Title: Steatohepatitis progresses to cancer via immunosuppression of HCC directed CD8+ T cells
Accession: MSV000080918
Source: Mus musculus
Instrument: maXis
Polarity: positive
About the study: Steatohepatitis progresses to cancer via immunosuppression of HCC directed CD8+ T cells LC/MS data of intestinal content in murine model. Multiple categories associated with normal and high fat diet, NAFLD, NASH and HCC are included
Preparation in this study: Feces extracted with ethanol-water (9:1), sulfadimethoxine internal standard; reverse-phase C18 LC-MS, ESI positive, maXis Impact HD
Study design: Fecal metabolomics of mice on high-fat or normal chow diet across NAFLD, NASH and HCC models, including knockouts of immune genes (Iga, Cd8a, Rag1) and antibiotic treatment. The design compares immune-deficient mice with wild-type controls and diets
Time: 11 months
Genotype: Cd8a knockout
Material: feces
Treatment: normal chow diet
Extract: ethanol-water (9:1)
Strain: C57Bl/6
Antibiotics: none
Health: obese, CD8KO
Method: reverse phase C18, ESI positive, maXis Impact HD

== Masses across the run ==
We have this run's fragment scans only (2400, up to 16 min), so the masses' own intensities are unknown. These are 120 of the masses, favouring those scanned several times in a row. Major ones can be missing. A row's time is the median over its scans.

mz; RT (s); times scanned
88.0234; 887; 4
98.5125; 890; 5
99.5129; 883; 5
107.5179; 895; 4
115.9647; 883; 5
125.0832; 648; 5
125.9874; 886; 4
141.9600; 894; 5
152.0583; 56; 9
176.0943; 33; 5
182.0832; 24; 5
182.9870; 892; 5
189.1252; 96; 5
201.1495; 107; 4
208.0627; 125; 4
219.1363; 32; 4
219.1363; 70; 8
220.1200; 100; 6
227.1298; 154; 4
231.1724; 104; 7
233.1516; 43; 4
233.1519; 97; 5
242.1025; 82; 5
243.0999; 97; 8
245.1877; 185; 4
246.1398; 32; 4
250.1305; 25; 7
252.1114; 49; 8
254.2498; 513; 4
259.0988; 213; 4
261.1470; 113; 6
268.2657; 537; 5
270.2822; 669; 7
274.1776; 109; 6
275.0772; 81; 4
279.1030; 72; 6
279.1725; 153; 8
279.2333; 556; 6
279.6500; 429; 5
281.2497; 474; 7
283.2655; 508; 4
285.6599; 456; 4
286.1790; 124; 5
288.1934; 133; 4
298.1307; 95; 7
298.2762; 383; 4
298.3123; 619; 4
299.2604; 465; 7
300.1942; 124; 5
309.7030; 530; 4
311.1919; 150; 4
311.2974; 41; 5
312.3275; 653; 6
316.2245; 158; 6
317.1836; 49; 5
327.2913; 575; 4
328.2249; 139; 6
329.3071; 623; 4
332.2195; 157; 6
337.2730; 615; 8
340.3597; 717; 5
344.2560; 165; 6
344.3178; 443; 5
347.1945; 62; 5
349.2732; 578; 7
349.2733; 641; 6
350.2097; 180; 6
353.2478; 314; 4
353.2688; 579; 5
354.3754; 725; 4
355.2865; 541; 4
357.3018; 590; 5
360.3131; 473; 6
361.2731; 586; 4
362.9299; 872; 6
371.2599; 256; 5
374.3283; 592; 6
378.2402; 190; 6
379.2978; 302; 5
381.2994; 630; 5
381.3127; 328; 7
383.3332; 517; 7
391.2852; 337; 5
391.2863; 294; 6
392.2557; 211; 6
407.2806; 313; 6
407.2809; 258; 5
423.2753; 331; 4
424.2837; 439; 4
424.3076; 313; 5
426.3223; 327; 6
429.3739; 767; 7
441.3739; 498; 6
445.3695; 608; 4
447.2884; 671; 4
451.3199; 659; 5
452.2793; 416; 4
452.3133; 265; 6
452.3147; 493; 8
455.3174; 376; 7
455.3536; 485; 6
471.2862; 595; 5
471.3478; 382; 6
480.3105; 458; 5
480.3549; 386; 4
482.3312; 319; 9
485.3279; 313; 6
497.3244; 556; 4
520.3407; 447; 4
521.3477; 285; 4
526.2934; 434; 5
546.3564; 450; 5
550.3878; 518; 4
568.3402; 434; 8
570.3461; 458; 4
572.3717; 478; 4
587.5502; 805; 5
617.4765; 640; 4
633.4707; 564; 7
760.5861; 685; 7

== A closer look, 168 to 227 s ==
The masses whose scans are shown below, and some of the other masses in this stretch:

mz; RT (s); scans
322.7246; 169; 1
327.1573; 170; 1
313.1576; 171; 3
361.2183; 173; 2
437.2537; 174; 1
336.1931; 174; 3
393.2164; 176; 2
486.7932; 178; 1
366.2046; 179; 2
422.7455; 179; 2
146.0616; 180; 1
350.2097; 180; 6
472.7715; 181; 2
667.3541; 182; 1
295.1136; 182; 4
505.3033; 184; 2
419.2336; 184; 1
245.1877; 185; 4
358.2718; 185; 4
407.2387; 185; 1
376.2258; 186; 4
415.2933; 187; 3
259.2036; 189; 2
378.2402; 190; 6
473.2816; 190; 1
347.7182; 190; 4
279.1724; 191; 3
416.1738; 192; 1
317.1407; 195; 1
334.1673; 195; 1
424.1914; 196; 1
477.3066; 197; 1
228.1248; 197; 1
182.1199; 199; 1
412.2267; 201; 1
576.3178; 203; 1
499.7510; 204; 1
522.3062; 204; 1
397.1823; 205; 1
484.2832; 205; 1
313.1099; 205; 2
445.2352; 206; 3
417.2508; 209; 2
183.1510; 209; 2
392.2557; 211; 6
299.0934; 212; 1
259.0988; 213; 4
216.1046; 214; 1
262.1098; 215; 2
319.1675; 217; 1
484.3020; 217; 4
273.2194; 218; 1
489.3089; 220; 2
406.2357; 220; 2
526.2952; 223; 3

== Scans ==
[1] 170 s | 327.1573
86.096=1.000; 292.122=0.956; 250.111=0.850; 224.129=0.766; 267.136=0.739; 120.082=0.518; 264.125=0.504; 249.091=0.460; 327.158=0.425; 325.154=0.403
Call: Ion formula C15H23N2O6+; adduct and structure open. A better scan would help confirm this. (p = 0.95).
Peaks:
- m/z 86.096 C5H12N+
- m/z 120.082 C8H10N+
- m/z 224.129 C12H18NO3+
- m/z 249.091 C12H13N2O4+
- m/z 250.111 C13H16NO4+
- m/z 264.125 C14H18NO4+
- m/z 267.136 C13H19N2O4+
- m/z 292.122 C15H18NO5+
- m/z 327.158 precursor

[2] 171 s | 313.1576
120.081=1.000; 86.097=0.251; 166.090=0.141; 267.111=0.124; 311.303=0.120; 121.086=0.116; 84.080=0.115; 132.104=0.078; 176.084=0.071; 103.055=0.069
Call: C18H21N2O3+; most likely C18H20N2O3 as [M+H]+. No structure assigned. (p = 0.86). Class: Carboxylic acids and derivatives.
Ranked candidates for C18H20N2O3 [M+H]+:
- Phe-Phe, NC(Cc1ccccc1)C(=O)NC(Cc1ccccc1)C(=O)O: 0.35
- Cc1ccc(NC(=O)NC(Cc2ccccc2)C(=O)O)cc1C: 0.03
- not listed: 0.62
Peaks:
- m/z 84.080 C5H10N+
- m/z 86.097 C5H12N+
- m/z 103.055 C8H7+
- m/z 120.081 C8H10N+
- m/z 132.104 C6H14NO2+
- m/z 267.111 C16H15N2O2+

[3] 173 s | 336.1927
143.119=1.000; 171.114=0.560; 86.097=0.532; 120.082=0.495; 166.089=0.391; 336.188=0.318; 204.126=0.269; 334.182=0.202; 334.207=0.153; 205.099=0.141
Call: C17H26N3O4+; most likely C17H25N3O4 as [M+H]+. No structure assigned. (p = 0.90).
Ranked candidates for C17H25N3O4 [M+H]+:
- Gly-Ile-Phe, CCC(C)C(NC(=O)CN)C(=O)NC(Cc1ccccc1)C(=O)O: 0.22
- Gly-Leu-Phe, CC(C)CC(NC(=O)CN)C(=O)NC(Cc1ccccc1)C(=O)O: 0.19
- not listed: 0.59
Peaks:
- m/z 86.097 C5H12N+
- m/z 120.082 C8H10N+
- m/z 143.119 C7H15N2O+
- m/z 166.089 C9H12NO2+
- m/z 171.114 C8H15N2O2+
- m/z 204.126 C9H18NO4+
- m/z 205.099 C11H13N2O2+

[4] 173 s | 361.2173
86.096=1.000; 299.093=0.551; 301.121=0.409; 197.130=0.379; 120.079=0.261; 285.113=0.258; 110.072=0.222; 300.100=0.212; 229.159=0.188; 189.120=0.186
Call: Small ions: 86.096 C5H12N+.

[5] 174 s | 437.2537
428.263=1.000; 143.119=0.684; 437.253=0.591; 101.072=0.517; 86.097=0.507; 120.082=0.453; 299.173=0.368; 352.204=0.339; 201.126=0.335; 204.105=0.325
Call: Small ions: 101.072 C4H9N2O+, 86.097 C5H12N+.

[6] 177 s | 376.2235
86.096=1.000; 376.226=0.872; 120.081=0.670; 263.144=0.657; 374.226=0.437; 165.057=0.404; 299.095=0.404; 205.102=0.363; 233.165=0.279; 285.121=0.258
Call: Ion formula C20H30N3O4+; adduct and structure open. A better scan would help confirm this. (p = 0.93).
Ranked candidates for C20H29N3O4 [M+H]+:
- Ile-Phe-Pro, CCC(C)C(N)C(=O)NC(Cc1ccccc1)C(=O)N1CCCC1C(=O)O: 0.17
- Phe-Pro-Ile, CCC(C)C(NC(=O)C1CCCN1C(=O)C(N)Cc1ccccc1)C(=O)O: 0.07
- Leu-Phe-Pro, CC(C)CC(N)C(=O)NC(Cc1ccccc1)C(=O)N1CCCC1C(=O)O: 0.05
- Leu-Pro-Phe, CC(C)CC(N)C(=O)N1CCCC1C(=O)NC(Cc1ccccc1)C(=O)O: 0.04
- Ile-Pro-Phe, CCC(C)C(N)C(=O)N1CCCC1C(=O)NC(Cc1ccccc1)C(=O)O: 0.03
- not listed: 0.64
Peaks:
- m/z 86.096 C5H12N+
- m/z 120.081 C8H10N+
- m/z 165.057 C9H9O3+
- m/z 205.102 C16H13+
- m/z 233.165 C14H21N2O+
- m/z 376.226 precursor

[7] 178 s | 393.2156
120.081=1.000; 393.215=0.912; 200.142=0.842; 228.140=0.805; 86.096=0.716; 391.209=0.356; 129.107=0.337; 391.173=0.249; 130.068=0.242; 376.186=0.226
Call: Ion formula probably C19H29N4O5+. A better scan would help confirm this. (p = 0.80).
Peaks:
- m/z 86.096 C5H12N+
- m/z 120.081 C8H10N+
- m/z 130.068 C9H8N+
- m/z 228.140 C15H18NO+
- m/z 376.186 C19H26N3O5+
- m/z 393.215 precursor

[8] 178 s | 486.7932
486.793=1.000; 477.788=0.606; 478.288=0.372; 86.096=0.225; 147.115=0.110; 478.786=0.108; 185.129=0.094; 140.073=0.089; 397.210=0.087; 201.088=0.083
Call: Small ions: 86.096 C5H12N+.

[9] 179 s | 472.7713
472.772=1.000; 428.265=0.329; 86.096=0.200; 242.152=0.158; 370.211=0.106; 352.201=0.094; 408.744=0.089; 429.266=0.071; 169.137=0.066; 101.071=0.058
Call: Small ions: 101.071 C4H9N2O+, 86.096 C5H12N+.

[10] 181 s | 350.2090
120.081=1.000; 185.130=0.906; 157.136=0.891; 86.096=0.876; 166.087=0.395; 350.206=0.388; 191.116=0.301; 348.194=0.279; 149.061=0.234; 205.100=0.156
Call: Ion formula probably C18H28N3O4+. (p = 0.61).
Ranked candidates for C18H27N3O4 [M+H]+:
- Ala-Leu-Phe, CC(C)CC(NC(=O)C(C)N)C(=O)NC(Cc1ccccc1)C(=O)O: 0.14
- Leu-Ala-Phe, CC(C)CC(N)C(=O)NC(C)C(=O)NC(Cc1ccccc1)C(=O)O: 0.10
- Ala-Ile-Phe, CCC(C)C(NC(=O)C(C)N)C(=O)NC(Cc1ccccc1)C(=O)O: 0.09
- Ile-Ala-Phe, CCC(C)C(N)C(=O)NC(C)C(=O)NC(Cc1ccccc1)C(=O)O: 0.06
- Ala-Phe-Leu, CC(C)CC(NC(=O)C(Cc1ccccc1)NC(=O)C(C)N)C(=O)O: 0.04
- not listed: 0.57
Peaks:
- m/z 86.096 C5H12N+
- m/z 120.081 C8H10N+
- m/z 149.061 C9H9O2+
- m/z 157.136 C8H17N2O+
- m/z 166.087 C9H12NO2+
- m/z 185.130 C9H17N2O2+
- m/z 350.206 precursor

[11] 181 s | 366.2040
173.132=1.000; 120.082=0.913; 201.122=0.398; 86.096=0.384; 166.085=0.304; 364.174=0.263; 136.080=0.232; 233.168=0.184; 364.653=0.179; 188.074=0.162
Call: Ion formula probably C18H28N3O5+. (p = 0.59).
Ranked candidates for C18H27N3O5 [M+H]+:
- Ser-Leu-Phe, CC(C)CC(NC(=O)C(N)CO)C(=O)NC(Cc1ccccc1)C(=O)O: 0.20
- Ser-Ile-Phe, CCC(C)C(NC(=O)C(N)CO)C(=O)NC(Cc1ccccc1)C(=O)O: 0.13
- Leu-Ser-Phe, CC(C)CC(N)C(=O)NC(CO)C(=O)NC(Cc1ccccc1)C(=O)O: 0.12
- not listed: 0.55
Peaks:
- m/z 86.096 C5H12N+
- m/z 120.082 C8H10N+
- m/z 173.132 C13H17+
- m/z 201.122 C9H17N2O3+
- m/z 233.168 C14H21N2O+

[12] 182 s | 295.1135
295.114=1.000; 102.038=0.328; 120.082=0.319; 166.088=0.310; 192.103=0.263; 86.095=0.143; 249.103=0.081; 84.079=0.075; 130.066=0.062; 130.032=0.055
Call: C14H19N2O3S+; most likely C14H18N2O3S as [M+H]+. No structure assigned. A better scan would help confirm this. (p = 0.71).
Peaks:
- m/z 86.095 C5H12N+
- m/z 102.038 C4H8NS+
- m/z 120.082 C8H10N+
- m/z 130.032 C5H8NOS+
- m/z 130.066 C9H8N+
- m/z 166.088 C9H12NO2+
- m/z 192.103 C11H14NO2+
- m/z 295.114 precursor

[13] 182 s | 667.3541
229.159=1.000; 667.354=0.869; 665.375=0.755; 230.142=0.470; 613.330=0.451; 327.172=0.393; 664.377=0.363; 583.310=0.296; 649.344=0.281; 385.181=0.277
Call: Losses from the precursor: H2O to 649.344.

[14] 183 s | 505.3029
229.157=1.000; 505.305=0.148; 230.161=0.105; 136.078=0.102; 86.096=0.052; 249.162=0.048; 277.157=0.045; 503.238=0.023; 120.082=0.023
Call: Tentatively CCC(C)C(NC(=O)C1CCCN1C(=O)C(NC(=O)C(N)Cc1ccc(O)cc1)C(C)CC)C(=O)O or a related isomer (C26H40N4O6, [M+H]+). (p = 0.53). Class: Polypeptides.
Ranked candidates for C26H40N4O6 [M+H]+:
- CCC(C)C(NC(=O)C1CCCN1C(=O)C(NC(=O)C(N)Cc1ccc(O)cc1)C(C)CC)C(=O)O: 0.38
- CCC(C)C(NC(=O)C1CCCN1C(=O)C(CC(C)C)NC(=O)C(N)Cc1ccc(O)cc1)C(=O)O (in silico): 0.03
- CCC(C)C(NC(=O)C(N)Cc1ccc(O)cc1)C(=O)N1CCCC1C(=O)NC(CC(C)C)C(=O)O (in silico): 0.03
- not listed: 0.56
Peaks:
- m/z 86.096 C5H12N+
- m/z 136.078 C8H10NO+
- m/z 229.157 C11H21N2O3+
- m/z 249.162 C14H21N2O2+
- m/z 505.305 precursor

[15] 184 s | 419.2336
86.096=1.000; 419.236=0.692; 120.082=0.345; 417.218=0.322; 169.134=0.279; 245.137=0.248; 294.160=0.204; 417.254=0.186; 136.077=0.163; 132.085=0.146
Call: Small ions: 86.096 C5H12N+. Ranked ion formulas (unconfirmed): C18H35N4O5S+, score 0.12.

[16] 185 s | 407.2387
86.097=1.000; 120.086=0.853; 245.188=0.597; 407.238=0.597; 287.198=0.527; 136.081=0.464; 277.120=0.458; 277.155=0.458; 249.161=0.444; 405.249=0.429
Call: Losses from the precursor: C6H10O5 to 245.188. Small ions: 86.097 C5H12N+.

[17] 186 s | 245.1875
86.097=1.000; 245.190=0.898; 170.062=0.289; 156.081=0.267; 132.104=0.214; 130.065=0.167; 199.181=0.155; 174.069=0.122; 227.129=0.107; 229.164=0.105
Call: C12H25N2O3+; most likely C12H24N2O3 as [M+H]+. No structure assigned. (p = 0.86). Class: Carboxylic acids and derivatives.
Ranked candidates for C12H24N2O3 [M+H]+:
- Leucylleucine, CC(C)CC(N)C(=O)NC(CC(C)C)C(=O)O: 0.10
- H-Leu-Ile-OH, CCC(C)C(NC(=O)C(N)CC(C)C)C(=O)O: 0.06
- not listed: 0.84
Peaks:
- m/z 86.097 C5H12N+
- m/z 130.065 C9H8N+
- m/z 132.104 C6H14NO2+
- m/z 199.181 C11H23N2O+
- m/z 245.190 precursor

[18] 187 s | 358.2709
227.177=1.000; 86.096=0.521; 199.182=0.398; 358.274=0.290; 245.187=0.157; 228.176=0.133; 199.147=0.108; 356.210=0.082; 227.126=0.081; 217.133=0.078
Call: C18H36N3O4+; most likely C18H35N3O4 as [M+H]+. No structure assigned. (p = 0.95).
Ranked candidates for C18H35N3O4 [M+H]+:
- Leu-leu-leu, CC(C)CC(N)C(=O)NC(CC(C)C)C(=O)NC(CC(C)C)C(=O)O: 0.14
- Ile-Ile-Ile, CCC(C)C(N)C(=O)NC(C(=O)NC(C(=O)O)C(C)CC)C(C)CC: 0.04
- Ile-Leu-Leu, CCC(C)C(N)C(=O)NC(CC(C)C)C(=O)NC(CC(C)C)C(=O)O: 0.03
- Leu-Ile-Leu, CCC(C)C(NC(=O)C(N)CC(C)C)C(=O)NC(CC(C)C)C(=O)O: 0.03
- not listed: 0.76
Peaks:
- m/z 86.096 C5H12N+
- m/z 199.147 C10H19N2O2+
- m/z 199.182 C11H23N2O+
- m/z 227.177 C12H23N2O2+
- m/z 228.176 C16H22N+
- m/z 245.187 C12H25N2O3+
- m/z 358.274 precursor

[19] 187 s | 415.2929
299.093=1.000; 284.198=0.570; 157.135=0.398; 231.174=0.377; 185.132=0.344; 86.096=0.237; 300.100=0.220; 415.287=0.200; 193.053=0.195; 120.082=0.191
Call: C20H39N4O5+; most likely C20H38N4O5 as [M+H]+. No structure assigned. A better scan would help confirm this. (p = 0.83).
Peaks:
- m/z 86.096 C5H12N+
- m/z 120.082 C8H10N+
- m/z 157.135 C8H17N2O+
- m/z 185.132 C14H17+
- m/z 231.174 C11H23N2O3+
- m/z 284.198 C14H26N3O3+

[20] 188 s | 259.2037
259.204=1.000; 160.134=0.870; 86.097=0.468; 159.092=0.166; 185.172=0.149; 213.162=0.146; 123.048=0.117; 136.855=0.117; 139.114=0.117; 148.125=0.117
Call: C13H27N2O3+; most likely C13H26N2O3 as [M+H]+. No structure assigned. (p = 0.86). Class: Carboxylic acids and derivatives. A better scan would help confirm this.
Ranked candidates for C13H26N2O3 [M+H]+:
- Leu-leu-ome, COC(=O)C(CC(C)C)NC(=O)C(N)CC(C)C: 0.14
- CCC(C)C(NC(=O)C(N)CC(C)C)C(=O)OC (in silico): 0.04
- methyl 2-(3-isopentylureido)-3-methylpentanoate, CCC(C)C(NC(=O)NCCC(C)C)C(=O)OC: 0.03
- not listed: 0.79
Peaks:
- m/z 86.097 C5H12N+
- m/z 139.114 C9H15O+
- m/z 160.134 C8H18NO2+
- m/z 213.162 C11H21N2O2+
- m/z 259.204 precursor

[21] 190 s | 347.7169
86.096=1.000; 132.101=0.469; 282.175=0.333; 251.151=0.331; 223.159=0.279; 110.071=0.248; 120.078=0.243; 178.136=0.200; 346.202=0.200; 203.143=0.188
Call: Small ions: 86.096 C5H12N+.

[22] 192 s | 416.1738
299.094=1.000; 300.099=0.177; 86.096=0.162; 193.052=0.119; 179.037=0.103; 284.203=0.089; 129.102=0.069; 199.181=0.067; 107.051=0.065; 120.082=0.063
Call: Ion formula probably C22H26NO7+. A better scan would help confirm this. (p = 0.86).
Peaks:
- m/z 86.096 C5H12N+
- m/z 107.051 C7H7O+
- m/z 120.082 C8H10N+
- m/z 179.037 C9H7O4+
- m/z 193.052 C10H9O4+
- m/z 284.203 C19H26NO+
- m/z 299.094 C17H15O5+

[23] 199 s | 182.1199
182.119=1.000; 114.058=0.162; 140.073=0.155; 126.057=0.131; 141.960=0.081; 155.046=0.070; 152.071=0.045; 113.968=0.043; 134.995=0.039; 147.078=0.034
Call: Ion formula C10H16NO2+; adduct and structure open. A better scan would help confirm this.

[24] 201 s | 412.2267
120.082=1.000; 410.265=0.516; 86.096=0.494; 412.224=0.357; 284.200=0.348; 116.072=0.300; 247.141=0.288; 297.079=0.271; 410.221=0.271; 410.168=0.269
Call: C23H30N3O4+; most likely C23H29N3O4 as [M+H]+. No structure assigned. A better scan would help confirm this. (p = 0.85).
Ranked candidates for C23H29N3O4 [M+H]+:
- Phe-Val-Phe, CC(C)C(NC(=O)C(N)Cc1ccccc1)C(=O)NC(Cc1ccccc1)C(=O)O: 0.13
- Phe-Phe-Val, CC(C)C(NC(=O)C(Cc1ccccc1)NC(=O)C(N)Cc1ccccc1)C(=O)O: 0.07
- Val-Phe-Phe, CC(C)C(N)C(=O)NC(Cc1ccccc1)C(=O)NC(Cc1ccccc1)C(=O)O: 0.03
- not listed: 0.77
Peaks:
- m/z 86.096 C5H12N+
- m/z 116.072 C5H10NO2+
- m/z 120.082 C8H10N+
- m/z 412.224 precursor

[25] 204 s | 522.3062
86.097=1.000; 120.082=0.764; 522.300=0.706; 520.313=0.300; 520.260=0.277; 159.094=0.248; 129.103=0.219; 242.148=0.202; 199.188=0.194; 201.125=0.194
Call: Small ions: 86.097 C5H12N+.

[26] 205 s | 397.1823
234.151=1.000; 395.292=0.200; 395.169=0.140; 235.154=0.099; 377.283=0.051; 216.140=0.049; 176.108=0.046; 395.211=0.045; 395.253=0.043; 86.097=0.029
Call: Ion formula probably C19H29N2O5S+. (p = 0.79). Class: Carboxylic acids and derivatives. A better scan would help confirm this.
Peaks:
- m/z 176.108 C11H14NO+
- m/z 216.140 C14H18NO+

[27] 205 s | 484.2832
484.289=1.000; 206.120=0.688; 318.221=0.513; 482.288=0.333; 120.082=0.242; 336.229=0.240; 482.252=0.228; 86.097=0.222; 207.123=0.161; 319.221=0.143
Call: Small ions: 86.097 C5H12N+.

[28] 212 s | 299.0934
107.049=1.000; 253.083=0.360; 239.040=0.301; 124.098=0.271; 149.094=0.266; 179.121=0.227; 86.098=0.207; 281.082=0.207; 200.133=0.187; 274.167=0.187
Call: Losses from the precursor: H2O to 281.082. Small ions: 86.098 C5H12N+.

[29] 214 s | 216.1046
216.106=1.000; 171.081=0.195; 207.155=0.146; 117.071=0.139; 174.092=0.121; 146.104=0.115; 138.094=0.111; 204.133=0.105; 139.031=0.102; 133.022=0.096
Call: Small ions: 138.094 C8H12NO+, 117.071 C9H9+.

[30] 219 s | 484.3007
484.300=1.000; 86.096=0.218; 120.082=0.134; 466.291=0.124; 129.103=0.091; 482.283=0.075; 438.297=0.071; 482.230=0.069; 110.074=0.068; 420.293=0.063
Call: Losses from the precursor: H2O to 466.291, CH2O2 to 438.297. Small ions: 86.096 C5H12N+. Ranked ion formulas (unconfirmed): C28H42N3O2S+, score 0.15.

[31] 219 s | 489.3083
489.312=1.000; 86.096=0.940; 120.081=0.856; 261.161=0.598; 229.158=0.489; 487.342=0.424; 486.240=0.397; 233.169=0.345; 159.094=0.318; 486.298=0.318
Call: Ion formula probably C26H41N4O5+. A better scan would help confirm this. (p = 0.81).
Peaks:
- m/z 86.096 C5H12N+
- m/z 120.081 C8H10N+
- m/z 159.094 C10H11N2+
- m/z 233.169 C14H21N2O+
- m/z 261.161 C15H21N2O2+
- m/z 489.312 precursor

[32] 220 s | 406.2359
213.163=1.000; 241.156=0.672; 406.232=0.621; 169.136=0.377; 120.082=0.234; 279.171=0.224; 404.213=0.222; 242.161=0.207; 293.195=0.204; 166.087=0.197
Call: Ion formula probably C21H32N3O5+. (p = 0.59).
Peaks:
- m/z 120.082 C8H10N+
- m/z 166.087 C9H12NO2+
- m/z 169.136 C9H17N2O+
- m/z 241.156 C12H21N2O3+
- m/z 279.171 C15H23N2O3+
- m/z 406.232 precursor

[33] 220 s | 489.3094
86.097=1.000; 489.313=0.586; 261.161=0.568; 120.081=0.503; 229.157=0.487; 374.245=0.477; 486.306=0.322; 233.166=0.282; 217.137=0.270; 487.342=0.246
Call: Ion formula probably C26H41N4O5+. (p = 0.61).
Peaks:
- m/z 86.097 C5H12N+
- m/z 120.081 C8H10N+
- m/z 217.137 C13H17N2O+
- m/z 229.157 C11H21N2O3+
- m/z 233.166 C14H21N2O+
- m/z 261.161 C15H21N2O2+
- m/z 374.245 C21H32N3O3+
- m/z 489.313 precursor

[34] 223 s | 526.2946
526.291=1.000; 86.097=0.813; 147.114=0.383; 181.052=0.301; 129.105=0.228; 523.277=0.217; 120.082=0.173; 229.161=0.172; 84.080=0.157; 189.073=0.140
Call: Small ions: 129.105 C6H13N2O+, 86.097 C5H12N+, 84.080 C5H10N+.

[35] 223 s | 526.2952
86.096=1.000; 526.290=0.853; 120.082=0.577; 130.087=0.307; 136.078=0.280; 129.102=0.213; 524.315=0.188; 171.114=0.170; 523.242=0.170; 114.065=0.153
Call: Small ions: 86.096 C5H12N+.

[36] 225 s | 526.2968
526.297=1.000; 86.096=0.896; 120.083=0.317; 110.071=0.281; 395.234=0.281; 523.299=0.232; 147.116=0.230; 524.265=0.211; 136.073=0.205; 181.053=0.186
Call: Small ions: 86.096 C5H12N+.

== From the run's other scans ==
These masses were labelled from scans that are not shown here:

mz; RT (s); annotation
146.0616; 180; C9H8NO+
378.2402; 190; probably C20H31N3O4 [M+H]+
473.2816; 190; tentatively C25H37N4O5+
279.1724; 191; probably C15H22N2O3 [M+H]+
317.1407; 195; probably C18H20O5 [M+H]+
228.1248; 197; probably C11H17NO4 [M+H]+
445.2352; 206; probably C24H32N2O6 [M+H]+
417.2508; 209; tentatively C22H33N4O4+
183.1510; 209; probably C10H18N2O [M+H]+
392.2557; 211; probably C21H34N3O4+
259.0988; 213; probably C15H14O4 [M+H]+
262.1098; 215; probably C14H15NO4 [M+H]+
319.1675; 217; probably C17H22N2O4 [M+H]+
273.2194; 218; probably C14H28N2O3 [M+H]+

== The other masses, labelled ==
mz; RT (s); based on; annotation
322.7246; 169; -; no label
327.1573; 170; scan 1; probably C15H23N2O6+
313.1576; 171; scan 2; probably C18H20N2O3 [M+H]+
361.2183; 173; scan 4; no label
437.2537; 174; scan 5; no label
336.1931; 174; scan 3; probably C17H25N3O4 [M+H]+
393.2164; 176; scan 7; tentatively C19H29N4O5+
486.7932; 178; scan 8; no label
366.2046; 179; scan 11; tentatively C18H28N3O5+
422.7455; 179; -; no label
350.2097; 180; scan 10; tentatively C18H28N3O4+
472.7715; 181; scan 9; no label
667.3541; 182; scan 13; no label
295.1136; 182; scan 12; probably C14H18N2O3S [M+H]+
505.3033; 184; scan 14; tentatively CCC(C)C(NC(=O)C1CCCN1C(=O)C(NC(=O)C(N)Cc1ccc(O)cc1)C(C)CC)C(=O)O or an isomer, C26H40N4O6 [M+H]+
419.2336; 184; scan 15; no label
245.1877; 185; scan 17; probably C12H24N2O3 [M+H]+
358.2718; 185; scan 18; probably C18H35N3O4 [M+H]+
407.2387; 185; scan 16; no label
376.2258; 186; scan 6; probably C20H30N3O4+
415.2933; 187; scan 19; probably C20H38N4O5 [M+H]+
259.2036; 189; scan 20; probably C13H26N2O3 [M+H]+
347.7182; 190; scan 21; no label
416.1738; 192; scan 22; tentatively C22H26NO7+
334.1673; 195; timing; probably [M+NH4]+ of the molecule that gives 317.1407 (C18H20O5)
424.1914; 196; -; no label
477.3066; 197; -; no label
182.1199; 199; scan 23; probably C10H16NO2+
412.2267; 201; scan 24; probably C23H29N3O4 [M+H]+
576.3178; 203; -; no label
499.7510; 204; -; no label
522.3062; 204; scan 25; no label
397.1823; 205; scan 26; tentatively C19H29N2O5S+
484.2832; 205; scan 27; no label
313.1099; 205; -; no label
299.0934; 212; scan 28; no label
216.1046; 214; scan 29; no label
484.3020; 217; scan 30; no label
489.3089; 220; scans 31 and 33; tentatively C26H41N4O5+
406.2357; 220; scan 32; tentatively C21H32N3O5+
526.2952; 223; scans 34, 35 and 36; no label

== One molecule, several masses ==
- At 195 s, 2 masses probably come from one molecule, C18H20O5: 317.1407 [M+H]+ and 334.1673 [M+NH4]+.